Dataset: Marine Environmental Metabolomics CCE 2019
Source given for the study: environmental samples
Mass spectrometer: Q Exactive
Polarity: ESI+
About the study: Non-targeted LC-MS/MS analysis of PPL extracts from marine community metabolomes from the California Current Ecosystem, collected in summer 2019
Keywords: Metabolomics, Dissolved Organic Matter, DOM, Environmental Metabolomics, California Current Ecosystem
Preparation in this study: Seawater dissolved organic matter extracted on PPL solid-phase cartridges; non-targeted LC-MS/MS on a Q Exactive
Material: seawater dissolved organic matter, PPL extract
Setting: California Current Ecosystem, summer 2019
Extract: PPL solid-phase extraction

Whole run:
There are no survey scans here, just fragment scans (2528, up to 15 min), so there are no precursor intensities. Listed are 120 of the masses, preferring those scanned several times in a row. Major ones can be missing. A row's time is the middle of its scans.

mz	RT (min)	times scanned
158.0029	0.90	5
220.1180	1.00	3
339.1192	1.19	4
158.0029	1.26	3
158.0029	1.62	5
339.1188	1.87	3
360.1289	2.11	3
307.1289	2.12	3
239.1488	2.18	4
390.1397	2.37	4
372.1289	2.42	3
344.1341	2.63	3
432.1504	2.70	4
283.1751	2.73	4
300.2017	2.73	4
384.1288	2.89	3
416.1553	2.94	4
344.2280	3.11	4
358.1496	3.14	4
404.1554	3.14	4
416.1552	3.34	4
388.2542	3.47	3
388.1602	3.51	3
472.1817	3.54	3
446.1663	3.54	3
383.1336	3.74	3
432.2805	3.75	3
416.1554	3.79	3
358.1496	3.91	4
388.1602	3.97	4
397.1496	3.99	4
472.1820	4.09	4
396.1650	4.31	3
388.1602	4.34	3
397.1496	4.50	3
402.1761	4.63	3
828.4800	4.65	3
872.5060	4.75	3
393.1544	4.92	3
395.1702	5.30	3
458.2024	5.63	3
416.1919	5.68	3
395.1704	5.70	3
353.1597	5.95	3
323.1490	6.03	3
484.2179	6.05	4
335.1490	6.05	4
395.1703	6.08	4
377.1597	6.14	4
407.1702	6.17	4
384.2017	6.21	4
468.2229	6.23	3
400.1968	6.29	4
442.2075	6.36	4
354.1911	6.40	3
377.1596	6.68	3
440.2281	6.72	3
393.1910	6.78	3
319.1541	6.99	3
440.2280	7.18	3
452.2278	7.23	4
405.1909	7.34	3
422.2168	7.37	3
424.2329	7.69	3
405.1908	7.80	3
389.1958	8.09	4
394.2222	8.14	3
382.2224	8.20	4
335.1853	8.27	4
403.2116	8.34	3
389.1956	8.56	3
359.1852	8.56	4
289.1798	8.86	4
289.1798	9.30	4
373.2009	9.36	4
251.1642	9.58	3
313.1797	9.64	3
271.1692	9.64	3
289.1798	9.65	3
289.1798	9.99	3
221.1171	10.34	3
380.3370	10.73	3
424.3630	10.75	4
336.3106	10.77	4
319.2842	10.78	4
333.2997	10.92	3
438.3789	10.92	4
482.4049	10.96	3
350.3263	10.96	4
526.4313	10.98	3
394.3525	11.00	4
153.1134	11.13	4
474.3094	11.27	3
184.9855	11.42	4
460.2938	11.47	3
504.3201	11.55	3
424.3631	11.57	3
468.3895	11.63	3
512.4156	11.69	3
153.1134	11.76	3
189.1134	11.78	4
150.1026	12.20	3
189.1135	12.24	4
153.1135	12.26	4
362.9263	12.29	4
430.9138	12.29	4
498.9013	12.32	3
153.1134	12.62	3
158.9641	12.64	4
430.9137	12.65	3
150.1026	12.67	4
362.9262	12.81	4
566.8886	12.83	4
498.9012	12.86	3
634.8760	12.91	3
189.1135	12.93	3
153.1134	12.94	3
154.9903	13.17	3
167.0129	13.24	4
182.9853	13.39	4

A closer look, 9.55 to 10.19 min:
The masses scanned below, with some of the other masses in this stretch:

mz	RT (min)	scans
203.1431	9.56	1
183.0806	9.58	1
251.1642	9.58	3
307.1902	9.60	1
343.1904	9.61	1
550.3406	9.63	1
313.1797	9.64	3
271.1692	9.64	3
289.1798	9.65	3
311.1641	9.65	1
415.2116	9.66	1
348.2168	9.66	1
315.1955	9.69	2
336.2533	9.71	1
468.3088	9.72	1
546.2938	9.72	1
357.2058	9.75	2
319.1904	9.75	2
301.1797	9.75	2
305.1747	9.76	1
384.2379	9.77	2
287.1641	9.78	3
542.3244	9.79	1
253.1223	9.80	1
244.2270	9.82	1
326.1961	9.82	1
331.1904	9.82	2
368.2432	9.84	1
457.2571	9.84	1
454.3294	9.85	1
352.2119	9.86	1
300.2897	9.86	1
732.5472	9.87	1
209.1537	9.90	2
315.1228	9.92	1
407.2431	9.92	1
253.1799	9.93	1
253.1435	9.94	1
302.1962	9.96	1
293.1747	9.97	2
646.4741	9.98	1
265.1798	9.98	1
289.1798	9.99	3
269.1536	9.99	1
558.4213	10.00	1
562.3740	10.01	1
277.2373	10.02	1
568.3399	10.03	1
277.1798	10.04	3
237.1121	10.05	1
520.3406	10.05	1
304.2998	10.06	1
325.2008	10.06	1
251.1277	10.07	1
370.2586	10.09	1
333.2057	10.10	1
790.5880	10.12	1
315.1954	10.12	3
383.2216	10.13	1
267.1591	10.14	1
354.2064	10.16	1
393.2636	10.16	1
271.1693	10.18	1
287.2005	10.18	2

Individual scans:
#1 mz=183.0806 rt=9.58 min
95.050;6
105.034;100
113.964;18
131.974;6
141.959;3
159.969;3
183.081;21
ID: [M+H]+ of C13H10O: Benzophenone, O=C(c1ccccc1)c1ccccc1. Likely class: Benzene and substituted derivatives.
Chance of each structure for C13H10O [M+H]+: 0.94 Benzophenone, O=C(c1ccccc1)c1ccccc1 | 0.06 something else
Peak assignments: m/z 183.081 C13H11O+ (precursor) | m/z 105.034 C7H5O+ benzoyl | m/z 95.050 C6H7O+ (C7H4 lost)

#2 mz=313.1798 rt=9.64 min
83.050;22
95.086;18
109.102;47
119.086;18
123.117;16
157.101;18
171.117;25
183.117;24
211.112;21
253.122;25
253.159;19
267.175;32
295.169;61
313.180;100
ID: Ion formula C20H25O3+; adduct and structure open.
Peak assignments: m/z 313.180 C20H25O3+ (precursor) | m/z 295.169 C20H23O2+ (H2O lost) | m/z 267.175 C19H23O+ (CH2O2 lost) | m/z 253.159 C18H21O+ (C2H4O2 lost) | m/z 211.112 C15H15O+ (C5H10O2 lost) | m/z 183.117 C14H15+ (C6H10O3 lost) | m/z 171.117 C13H15+ (C7H10O3 lost) | m/z 123.117 C9H15+ (C11H10O3 lost) | m/z 119.086 C9H11+ (C11H14O3 lost) | m/z 109.102 C8H13+ | m/z 95.086 C7H11+ | m/z 83.050 C5H7O+

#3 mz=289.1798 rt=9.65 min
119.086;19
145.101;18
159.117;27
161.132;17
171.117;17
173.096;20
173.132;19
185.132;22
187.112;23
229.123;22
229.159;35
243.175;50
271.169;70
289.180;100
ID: Ion formula C18H25O3+; adduct and structure open.
Peak assignments: m/z 289.180 C18H25O3+ (precursor) | m/z 271.169 C18H23O2+ (H2O lost) | m/z 243.175 C17H23O+ (CH2O2 lost) | m/z 229.159 C16H21O+ (C2H4O2 lost) | m/z 229.123 C15H17O2+ (C3H8O lost) | m/z 187.112 C13H15O+ (C5H10O2 lost) | m/z 185.132 C14H17+ (C4H8O3 lost) | m/z 173.132 C13H17+ (C5H8O3 lost) | m/z 171.117 C13H15+ (C5H10O3 lost) | m/z 161.132 C12H17+ (C6H8O3 lost) | m/z 159.117 C12H15+ (C6H10O3 lost) | m/z 119.086 C9H11+ (C9H14O3 lost)

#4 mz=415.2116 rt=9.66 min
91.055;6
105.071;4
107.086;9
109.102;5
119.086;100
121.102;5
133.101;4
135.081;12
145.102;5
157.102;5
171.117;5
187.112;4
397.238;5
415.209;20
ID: Ion formula C24H31O6+; adduct and structure open.
Peak assignments: m/z 415.209 C24H31O6+ (precursor) | m/z 187.112 C13H15O+ | m/z 171.117 C13H15+ | m/z 135.081 C9H11O+ | m/z 133.101 C10H13+ | m/z 121.102 C9H13+ | m/z 119.086 C9H11+ | m/z 109.102 C8H13+ | m/z 107.086 C8H11+ | m/z 105.071 C8H9+ | m/z 91.055 C7H7+

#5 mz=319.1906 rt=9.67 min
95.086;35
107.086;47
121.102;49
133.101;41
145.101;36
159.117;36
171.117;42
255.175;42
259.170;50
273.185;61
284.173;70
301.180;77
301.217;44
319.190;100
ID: Ion formula C19H27O4+; adduct and structure open.
Peak assignments: m/z 319.190 C19H27O4+ (precursor) | m/z 301.180 C19H25O3+ (H2O lost) | m/z 273.185 C18H25O2+ (CH2O2 lost) | m/z 259.170 C17H23O2+ (C2H4O2 lost) | m/z 255.175 C18H23O+ (CH2O2 + H2O lost) | m/z 171.117 C13H15+ (C6H12O4 lost) | m/z 159.117 C12H15+ (C7H12O4 lost) | m/z 133.101 C10H13+ (C9H14O4 lost) | m/z 121.102 C9H13+ (C10H14O4 lost) | m/z 107.086 C8H11+ | m/z 95.086 C7H11+

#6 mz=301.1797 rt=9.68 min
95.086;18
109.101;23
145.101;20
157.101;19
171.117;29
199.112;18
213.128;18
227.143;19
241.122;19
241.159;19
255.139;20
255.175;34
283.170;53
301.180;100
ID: Ion formula C19H25O3+; adduct and structure open.
Peak assignments: m/z 301.180 C19H25O3+ (precursor) | m/z 283.170 C19H23O2+ (H2O lost) | m/z 255.175 C18H23O+ (CH2O2 lost) | m/z 255.139 C17H19O2+ (C2H6O lost) | m/z 241.159 C17H21O+ (C2H4O2 lost) | m/z 213.128 C15H17O+ (C4H8O2 lost) | m/z 199.112 C14H15O+ (C5H10O2 lost) | m/z 171.117 C13H15+ (C6H10O3 lost) | m/z 109.101 C8H13+ (C11H12O3 lost) | m/z 95.086 C7H11+

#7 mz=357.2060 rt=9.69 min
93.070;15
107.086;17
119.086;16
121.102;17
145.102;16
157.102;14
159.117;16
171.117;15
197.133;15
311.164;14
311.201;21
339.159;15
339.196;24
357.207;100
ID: Ion formula C22H29O4+; adduct and structure open.
Peak assignments: m/z 357.207 C22H29O4+ (precursor) | m/z 339.196 C22H27O3+ (H2O lost) | m/z 311.201 C21H27O2+ (CH2O2 lost) | m/z 311.164 C20H23O3+ (C2H6O lost) | m/z 197.133 C15H17+ (C7H12O4 lost) | m/z 171.117 C13H15+ (C9H14O4 lost) | m/z 159.117 C12H15+ (C10H14O4 lost) | m/z 121.102 C9H13+ | m/z 119.086 C9H11+ | m/z 107.086 C8H11+ | m/z 93.070 C7H9+

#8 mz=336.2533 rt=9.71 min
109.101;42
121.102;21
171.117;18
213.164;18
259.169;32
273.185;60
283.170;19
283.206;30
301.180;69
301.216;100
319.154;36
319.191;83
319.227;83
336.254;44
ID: Likely formula C20H30O3 ([M+NH4]+, ion C20H34NO3+).
Peak assignments: m/z 336.254 C20H34NO3+ (precursor) | m/z 319.227 C20H31O3+ (NH3 lost) | m/z 301.216 C20H29O2+ (H2O + NH3 lost) | m/z 283.206 C20H27O+ (2 H2O + NH3 lost) | m/z 273.185 C18H25O2+ | m/z 259.169 C17H23O2+ | m/z 171.117 C13H15+ | m/z 121.102 C9H13+ | m/z 109.101 C8H13+

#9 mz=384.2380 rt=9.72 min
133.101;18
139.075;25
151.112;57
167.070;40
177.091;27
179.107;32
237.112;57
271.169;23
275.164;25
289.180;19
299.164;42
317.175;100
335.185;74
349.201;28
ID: Likely formula C20H30O6 ([M+NH4]+, ion C20H34NO6+).
Peak assignments: m/z 349.201 C20H29O5+ (H2O + NH3 lost) | m/z 335.185 C19H27O5+ | m/z 317.175 C19H25O4+ | m/z 299.164 C19H23O3+ | m/z 271.169 C18H23O2+ | m/z 237.112 C13H17O4+ (C7H17NO2 lost) | m/z 179.107 C11H15O2+ | m/z 177.091 C11H13O2+ | m/z 167.070 C9H11O3+ | m/z 151.112 C10H15O+ | m/z 139.075 C8H11O2+ | m/z 133.101 C10H13+

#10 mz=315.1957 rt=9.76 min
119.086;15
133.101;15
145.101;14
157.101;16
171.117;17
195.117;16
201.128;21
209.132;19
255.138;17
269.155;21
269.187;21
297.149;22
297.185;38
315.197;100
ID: Ion formula C20H27O3+; adduct and structure open.
Peak assignments: m/z 315.197 C20H27O3+ (precursor) | m/z 297.185 C20H25O2+ (H2O lost) | m/z 269.155 C18H21O2+ (C2H6O lost) | m/z 255.138 C17H19O2+ (C3H8O lost) | m/z 209.132 C16H17+ (C4H10O3 lost) | m/z 201.128 C14H17O+ (C6H10O2 lost) | m/z 195.117 C15H15+ (C5H12O3 lost) | m/z 171.117 C13H15+ (C7H12O3 lost) | m/z 133.101 C10H13+ (C10H14O3 lost) | m/z 119.086 C9H11+ (C11H16O3 lost)

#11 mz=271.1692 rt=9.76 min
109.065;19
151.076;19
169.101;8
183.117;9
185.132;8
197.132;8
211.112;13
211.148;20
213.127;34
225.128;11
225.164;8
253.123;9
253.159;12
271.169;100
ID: Ion formula C18H23O2+; adduct and structure open.
Peak assignments: m/z 271.169 C18H23O2+ (precursor) | m/z 225.164 C17H21+ (CH2O2 lost) | m/z 225.128 C16H17O+ (C2H6O lost) | m/z 213.127 C15H17O+ (C3H6O lost) | m/z 211.148 C16H19+ (C2H4O2 lost) | m/z 211.112 C15H15O+ (C3H8O lost) | m/z 197.132 C15H17+ (C3H6O2 lost) | m/z 185.132 C14H17+ (C4H6O2 lost) | m/z 183.117 C14H15+ (C4H8O2 lost) | m/z 169.101 C13H13+ (C5H10O2 lost) | m/z 151.076 C9H11O2+ (C9H12 lost) | m/z 109.065 C7H9O+ (C11H14O lost)

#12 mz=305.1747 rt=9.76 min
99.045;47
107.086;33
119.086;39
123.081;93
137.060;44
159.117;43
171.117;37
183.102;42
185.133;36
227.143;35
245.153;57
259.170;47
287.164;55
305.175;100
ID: Ion formula C18H25O4+; adduct and structure open.
Peak assignments: m/z 305.175 C18H25O4+ (precursor) | m/z 287.164 C18H23O3+ (H2O lost) | m/z 259.170 C17H23O2+ (CH2O2 lost) | m/z 227.143 C16H19O+ (C2H6O3 lost) | m/z 185.133 C14H17+ (C4H8O4 lost) | m/z 183.102 C10H15O3+ (C8H10O lost) | m/z 171.117 C13H15+ (C5H10O4 lost) | m/z 159.117 C12H15+ (C6H10O4 lost) | m/z 137.060 C8H9O2+ (C10H16O2 lost) | m/z 123.081 C8H11O+ (C10H14O3 lost) | m/z 119.086 C9H11+ (C9H14O4 lost) | m/z 107.086 C8H11+ (C10H14O4 lost) | m/z 99.045 C5H7O2+

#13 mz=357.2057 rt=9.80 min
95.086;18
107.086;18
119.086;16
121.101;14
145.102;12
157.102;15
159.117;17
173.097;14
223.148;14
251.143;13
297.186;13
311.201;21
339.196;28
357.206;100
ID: Best ion formula, uncertain: C22H29O4+.
Peak assignments: m/z 357.206 C22H29O4+ (precursor) | m/z 339.196 C22H27O3+ (H2O lost) | m/z 311.201 C21H27O2+ (CH2O2 lost) | m/z 297.186 C20H25O2+ (C2H4O2 lost) | m/z 251.143 C18H19O+ (C4H10O3 lost) | m/z 223.148 C17H19+ (C5H10O4 lost) | m/z 159.117 C12H15+ (C10H14O4 lost) | m/z 121.101 C9H13+ | m/z 119.086 C9H11+ | m/z 107.086 C8H11+ | m/z 95.086 C7H11+

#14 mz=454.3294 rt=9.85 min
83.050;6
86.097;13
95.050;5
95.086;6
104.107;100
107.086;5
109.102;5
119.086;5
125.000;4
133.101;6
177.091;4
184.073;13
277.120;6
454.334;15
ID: Likely formula C22H48NO6P ([M+H]+, ion C22H49NO6P+). Likely class: Glycerophospholipids.
Peak assignments: m/z 454.334 C22H49NO6P+ (precursor) | m/z 184.073 C5H15NO4P+ | m/z 177.091 C11H13O2+ | m/z 133.101 C10H13+ | m/z 125.000 C2H6O4P+ | m/z 119.086 C9H11+ | m/z 109.102 C8H13+ | m/z 107.086 C8H11+ | m/z 104.107 C5H14NO+ | m/z 95.086 C7H11+ | m/z 95.050 C6H7O+ | m/z 86.097 C5H12N+ | m/z 83.050 C5H7O+

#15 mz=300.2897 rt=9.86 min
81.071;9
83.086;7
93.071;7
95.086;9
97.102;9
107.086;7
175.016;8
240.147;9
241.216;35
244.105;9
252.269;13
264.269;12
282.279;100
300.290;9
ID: Likely formula C18H37NO2 ([M+H]+, ion C18H38NO2+).
Peak assignments: m/z 300.290 C18H38NO2+ (precursor) | m/z 282.279 C18H36NO+ (H2O lost) | m/z 264.269 C18H34N+ (2 H2O lost) | m/z 252.269 C17H34N+ (CH4O2 lost) | m/z 241.216 C15H29O2+ (C3H9N lost) | m/z 107.086 C8H11+ | m/z 97.102 C7H13+ | m/z 95.086 C7H11+ | m/z 93.071 C7H9+ | m/z 83.086 C6H11+ | m/z 81.071 C6H9+

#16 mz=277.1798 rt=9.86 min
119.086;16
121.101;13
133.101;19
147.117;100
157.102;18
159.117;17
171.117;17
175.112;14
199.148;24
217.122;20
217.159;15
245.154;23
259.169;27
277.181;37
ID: Ion formula C17H25O3+; adduct and structure open.
Peak assignments: m/z 277.181 C17H25O3+ (precursor) | m/z 245.154 C16H21O2+ (CH4O lost) | m/z 217.122 C14H17O2+ (C3H8O lost) | m/z 199.148 C15H19+ (C2H6O3 lost) | m/z 175.112 C12H15O+ (C5H10O2 lost) | m/z 171.117 C13H15+ (C4H10O3 lost) | m/z 159.117 C12H15+ (C5H10O3 lost) | m/z 147.117 C11H15+ (C6H10O3 lost) | m/z 133.101 C10H13+ (C7H12O3 lost) | m/z 121.101 C9H13+ (C8H12O3 lost) | m/z 119.086 C9H11+ (C8H14O3 lost)

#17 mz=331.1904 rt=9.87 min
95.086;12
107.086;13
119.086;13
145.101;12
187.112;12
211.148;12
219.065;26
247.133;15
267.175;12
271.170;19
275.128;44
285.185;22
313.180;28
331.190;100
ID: Ion formula C20H27O4+; adduct and structure open.
Peak assignments: m/z 331.190 C20H27O4+ (precursor) | m/z 313.180 C20H25O3+ (H2O lost) | m/z 285.185 C19H25O2+ (CH2O2 lost) | m/z 275.128 C16H19O4+ (C4H8 lost) | m/z 271.170 C18H23O2+ (C2H4O2 lost) | m/z 267.175 C19H23O+ (CH2O2 + H2O lost) | m/z 247.133 C15H19O3+ (C5H8O lost) | m/z 219.065 C12H11O4+ (C8H16 lost) | m/z 187.112 C13H15O+ (C7H12O3 lost) | m/z 119.086 C9H11+ | m/z 107.086 C8H11+ | m/z 95.086 C7H11+

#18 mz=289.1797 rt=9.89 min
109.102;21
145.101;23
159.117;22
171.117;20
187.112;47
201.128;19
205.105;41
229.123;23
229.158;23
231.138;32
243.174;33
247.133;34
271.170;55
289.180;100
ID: Ion formula C18H25O3+; adduct and structure open.
Peak assignments: m/z 289.180 C18H25O3+ (precursor) | m/z 271.170 C18H23O2+ (H2O lost) | m/z 247.133 C15H19O3+ (C3H6 lost) | m/z 231.138 C15H19O2+ (C3H6O lost) | m/z 229.123 C15H17O2+ (C3H8O lost) | m/z 201.128 C14H17O+ (C4H8O2 lost) | m/z 187.112 C13H15O+ (C5H10O2 lost) | m/z 171.117 C13H15+ (C5H10O3 lost) | m/z 159.117 C12H15+ (C6H10O3 lost) | m/z 109.102 C8H13+ (C10H12O3 lost)

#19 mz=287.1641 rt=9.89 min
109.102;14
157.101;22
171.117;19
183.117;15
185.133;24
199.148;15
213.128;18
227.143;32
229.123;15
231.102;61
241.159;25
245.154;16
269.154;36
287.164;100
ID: Ion formula C18H23O3+; adduct and structure open.
Peak assignments: m/z 287.164 C18H23O3+ (precursor) | m/z 269.154 C18H21O2+ (H2O lost) | m/z 245.154 C16H21O2+ (C2H2O lost) | m/z 241.159 C17H21O+ (CH2O2 lost) | m/z 231.102 C14H15O3+ (C4H8 lost) | m/z 229.123 C15H17O2+ (C3H6O lost) | m/z 213.128 C15H17O+ (C3H6O2 lost) | m/z 199.148 C15H19+ (C3H4O3 lost) | m/z 185.133 C14H17+ (C4H6O3 lost) | m/z 183.117 C14H15+ (C4H8O3 lost) | m/z 171.117 C13H15+ (C5H8O3 lost) | m/z 109.102 C8H13+ (C10H10O3 lost)

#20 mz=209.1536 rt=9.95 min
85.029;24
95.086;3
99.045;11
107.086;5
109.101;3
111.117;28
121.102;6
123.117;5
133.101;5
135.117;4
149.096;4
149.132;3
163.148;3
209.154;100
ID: Ion formula C13H21O2+; adduct and structure open.
Peak assignments: m/z 209.154 C13H21O2+ (precursor) | m/z 163.148 C12H19+ (CH2O2 lost) | m/z 149.132 C11H17+ (C2H4O2 lost) | m/z 149.096 C10H13O+ (C3H8O lost) | m/z 135.117 C10H15+ (C3H6O2 lost) | m/z 133.101 C10H13+ (C3H8O2 lost) | m/z 123.117 C9H15+ (C4H6O2 lost) | m/z 121.102 C9H13+ (C4H8O2 lost) | m/z 111.117 C8H15+ (C5H6O2 lost) | m/z 109.101 C8H13+ (C5H8O2 lost) | m/z 107.086 C8H11+ (C5H10O2 lost) | m/z 99.045 C5H7O2+ (C8H14 lost) | m/z 95.086 C7H11+ (C6H10O2 lost) | m/z 85.029 C4H5O2+ (C9H16 lost)

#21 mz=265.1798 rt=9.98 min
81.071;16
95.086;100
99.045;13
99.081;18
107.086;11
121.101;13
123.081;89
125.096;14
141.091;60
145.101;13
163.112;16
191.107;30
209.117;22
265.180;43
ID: Ion formula C16H25O3+; adduct and structure open.
Peak assignments: m/z 265.180 C16H25O3+ (precursor) | m/z 191.107 C12H15O2+ (C4H10O lost) | m/z 163.112 C11H15O+ (C5H10O2 lost) | m/z 141.091 C8H13O2+ (C8H12O lost) | m/z 125.096 C8H13O+ (C8H12O2 lost) | m/z 123.081 C8H11O+ (C8H14O2 lost) | m/z 121.101 C9H13+ (C7H12O3 lost) | m/z 107.086 C8H11+ (C8H14O3 lost) | m/z 99.081 C6H11O+ (C10H14O2 lost) | m/z 99.045 C5H7O2+ (C11H18O lost) | m/z 95.086 C7H11+ (C9H14O3 lost) | m/z 81.071 C6H9+ (C10H16O3 lost)

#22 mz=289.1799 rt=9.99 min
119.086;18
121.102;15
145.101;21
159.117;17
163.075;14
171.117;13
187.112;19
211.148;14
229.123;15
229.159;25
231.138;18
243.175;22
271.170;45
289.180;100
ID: Ion formula C18H25O3+; adduct and structure open.
Chance of each structure for C18H24O3 [M+H]+: 0.15 CC(=O)C=CC=C(C)C=CC1=C(C)C(=O)C(O)CC1(C)C | 0.85 something else
Peak assignments: m/z 289.180 C18H25O3+ (precursor) | m/z 271.170 C18H23O2+ (H2O lost) | m/z 243.175 C17H23O+ (CH2O2 lost) | m/z 229.159 C16H21O+ (C2H4O2 lost) | m/z 229.123 C15H17O2+ (C3H8O lost) | m/z 187.112 C13H15O+ (C5H10O2 lost) | m/z 171.117 C13H15+ (C5H10O3 lost) | m/z 163.075 C10H11O2+ (C8H14O lost) | m/z 159.117 C12H15+ (C6H10O3 lost) | m/z 121.102 C9H13+ (C9H12O3 lost) | m/z 119.086 C9H11+ (C9H14O3 lost)

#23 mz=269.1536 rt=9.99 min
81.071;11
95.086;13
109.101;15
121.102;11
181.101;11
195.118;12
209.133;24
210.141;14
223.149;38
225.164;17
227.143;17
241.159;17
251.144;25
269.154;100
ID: Ion formula C18H21O2+; adduct and structure open.
Peak assignments: m/z 269.154 C18H21O2+ (precursor) | m/z 251.144 C18H19O+ (H2O lost) | m/z 241.159 C17H21O+ (CO lost) | m/z 227.143 C16H19O+ (C2H2O lost) | m/z 223.149 C17H19+ (CH2O2 lost) | m/z 210.141 C16H18+• | m/z 209.133 C16H17+ (C2H4O2 lost) | m/z 195.118 C15H15+ (C3H6O2 lost) | m/z 181.101 C14H13+ (C4H8O2 lost) | m/z 121.102 C9H13+ (C9H8O2 lost) | m/z 109.101 C8H13+ (C10H8O2 lost) | m/z 95.086 C7H11+ (C11H10O2 lost) | m/z 81.071 C6H9+ (C12H12O2 lost)

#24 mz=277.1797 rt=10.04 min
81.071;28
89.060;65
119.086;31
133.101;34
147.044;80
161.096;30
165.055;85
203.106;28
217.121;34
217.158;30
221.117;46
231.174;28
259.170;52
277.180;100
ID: Ion formula C17H25O3+; adduct and structure open.
Peak assignments: m/z 277.180 C17H25O3+ (precursor) | m/z 259.170 C17H23O2+ (H2O lost) | m/z 231.174 C16H23O+ (CH2O2 lost) | m/z 221.117 C13H17O3+ (C4H8 lost) | m/z 165.055 C9H9O3+ (C8H16 lost) | m/z 161.096 C11H13O+ (C6H12O2 lost) | m/z 147.044 C9H7O2+ (C8H18O lost) | m/z 133.101 C10H13+ (C7H12O3 lost) | m/z 119.086 C9H11+ (C8H14O3 lost) | m/z 81.071 C6H9+ (C11H16O3 lost)

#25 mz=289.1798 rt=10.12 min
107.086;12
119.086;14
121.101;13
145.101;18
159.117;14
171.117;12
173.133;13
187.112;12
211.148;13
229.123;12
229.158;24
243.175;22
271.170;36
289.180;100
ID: Ion formula C18H25O3+; adduct and structure open.
Peak assignments: m/z 289.180 C18H25O3+ (precursor) | m/z 271.170 C18H23O2+ (H2O lost) | m/z 243.175 C17H23O+ (CH2O2 lost) | m/z 229.123 C15H17O2+ (C3H8O lost) | m/z 211.148 C16H19+ (C2H6O3 lost) | m/z 187.112 C13H15O+ (C5H10O2 lost) | m/z 173.133 C13H17+ (C5H8O3 lost) | m/z 171.117 C13H15+ (C5H10O3 lost) | m/z 159.117 C12H15+ (C6H10O3 lost) | m/z 121.101 C9H13+ (C9H12O3 lost) | m/z 119.086 C9H11+ (C9H14O3 lost) | m/z 107.086 C8H11+ (C10H14O3 lost)

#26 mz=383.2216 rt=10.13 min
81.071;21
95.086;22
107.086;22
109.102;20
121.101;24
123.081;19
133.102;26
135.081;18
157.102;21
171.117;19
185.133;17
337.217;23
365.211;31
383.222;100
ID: Ion formula C24H31O4+; adduct and structure open.
Peak assignments: m/z 383.222 C24H31O4+ (precursor) | m/z 337.217 C23H29O2+ (CH2O2 lost) | m/z 185.133 C14H17+ (C10H14O4 lost) | m/z 171.117 C13H15+ | m/z 135.081 C9H11O+ | m/z 133.102 C10H13+ | m/z 123.081 C8H11O+ | m/z 121.101 C9H13+ | m/z 109.102 C8H13+ | m/z 107.086 C8H11+ | m/z 95.086 C7H11+ | m/z 81.071 C6H9+

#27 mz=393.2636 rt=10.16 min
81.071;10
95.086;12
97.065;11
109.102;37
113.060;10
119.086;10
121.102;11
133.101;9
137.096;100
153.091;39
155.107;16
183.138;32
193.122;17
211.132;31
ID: Ion formula C23H37O5+; adduct and structure open.
Peak assignments: m/z 193.122 C12H17O2+ | m/z 183.138 C11H19O2+ | m/z 155.107 C9H15O2+ | m/z 153.091 C9H13O2+ | m/z 137.096 C9H13O+ | m/z 133.101 C10H13+ | m/z 121.102 C9H13+ | m/z 119.086 C9H11+ | m/z 113.060 C6H9O2+ | m/z 109.102 C8H13+ | m/z 97.065 C6H9O+ | m/z 95.086 C7H11+ | m/z 81.071 C6H9+

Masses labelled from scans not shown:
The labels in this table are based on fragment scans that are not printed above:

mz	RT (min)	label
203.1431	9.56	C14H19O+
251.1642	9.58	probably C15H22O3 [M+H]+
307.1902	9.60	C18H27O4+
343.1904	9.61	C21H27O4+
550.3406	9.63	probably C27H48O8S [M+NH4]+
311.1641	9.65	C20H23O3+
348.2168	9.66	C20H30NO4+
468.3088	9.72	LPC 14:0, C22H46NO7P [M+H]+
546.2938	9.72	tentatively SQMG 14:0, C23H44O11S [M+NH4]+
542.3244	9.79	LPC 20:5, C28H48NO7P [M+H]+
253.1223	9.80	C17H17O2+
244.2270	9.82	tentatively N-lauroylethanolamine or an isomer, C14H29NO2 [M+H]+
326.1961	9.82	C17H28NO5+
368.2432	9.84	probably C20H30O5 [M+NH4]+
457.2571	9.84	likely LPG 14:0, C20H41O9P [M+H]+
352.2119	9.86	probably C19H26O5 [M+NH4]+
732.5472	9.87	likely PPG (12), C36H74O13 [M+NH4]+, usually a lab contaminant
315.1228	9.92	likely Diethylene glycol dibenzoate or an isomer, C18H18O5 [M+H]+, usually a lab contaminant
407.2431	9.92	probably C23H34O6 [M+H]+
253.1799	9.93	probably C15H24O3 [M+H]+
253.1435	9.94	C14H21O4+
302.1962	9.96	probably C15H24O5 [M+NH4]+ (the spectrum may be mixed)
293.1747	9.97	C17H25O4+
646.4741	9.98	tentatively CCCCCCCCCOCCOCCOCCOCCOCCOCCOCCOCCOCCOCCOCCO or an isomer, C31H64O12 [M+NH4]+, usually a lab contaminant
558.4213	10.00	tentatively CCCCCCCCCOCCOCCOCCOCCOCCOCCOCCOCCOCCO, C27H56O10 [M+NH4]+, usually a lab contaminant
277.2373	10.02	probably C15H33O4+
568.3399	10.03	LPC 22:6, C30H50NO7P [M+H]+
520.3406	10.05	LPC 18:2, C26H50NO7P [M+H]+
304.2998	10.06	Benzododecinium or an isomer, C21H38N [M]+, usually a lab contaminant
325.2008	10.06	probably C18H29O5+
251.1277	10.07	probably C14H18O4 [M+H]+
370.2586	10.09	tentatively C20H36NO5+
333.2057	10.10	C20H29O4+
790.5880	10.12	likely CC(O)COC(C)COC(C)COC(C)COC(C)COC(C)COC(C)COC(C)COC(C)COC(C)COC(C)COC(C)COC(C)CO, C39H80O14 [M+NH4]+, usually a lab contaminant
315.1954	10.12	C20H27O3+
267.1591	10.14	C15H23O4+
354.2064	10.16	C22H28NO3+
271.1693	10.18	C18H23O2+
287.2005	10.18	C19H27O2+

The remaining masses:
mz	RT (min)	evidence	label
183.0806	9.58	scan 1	Benzophenone, C13H10O [M+H]+, usually a lab contaminant
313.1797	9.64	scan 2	C20H25O3+
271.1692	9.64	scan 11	C18H23O2+
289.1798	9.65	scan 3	C18H25O3+
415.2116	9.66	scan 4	C24H31O6+
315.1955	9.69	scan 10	C20H27O3+
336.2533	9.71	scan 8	probably C20H30O3 [M+NH4]+
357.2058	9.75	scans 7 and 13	C22H29O4+
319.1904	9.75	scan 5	C19H27O4+
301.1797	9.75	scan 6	C19H25O3+
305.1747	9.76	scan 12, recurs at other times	C18H25O4+ (perhaps background, or a peak's tail)
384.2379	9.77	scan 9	probably C20H30O6 [M+NH4]+
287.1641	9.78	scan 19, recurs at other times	C18H23O3+ (perhaps background, or a peak's tail)
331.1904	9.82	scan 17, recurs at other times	C20H27O4+ (perhaps background, or a peak's tail)
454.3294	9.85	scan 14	probably C22H48NO6P [M+H]+
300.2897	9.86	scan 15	probably C18H37NO2 [M+H]+
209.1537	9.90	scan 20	C13H21O2+
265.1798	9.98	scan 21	C16H25O3+
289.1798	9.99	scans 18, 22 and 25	C18H25O3+
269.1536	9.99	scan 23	C18H21O2+
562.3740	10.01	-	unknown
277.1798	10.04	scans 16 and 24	C17H25O3+
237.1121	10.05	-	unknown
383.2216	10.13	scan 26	C24H31O4+
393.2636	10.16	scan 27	C23H37O5+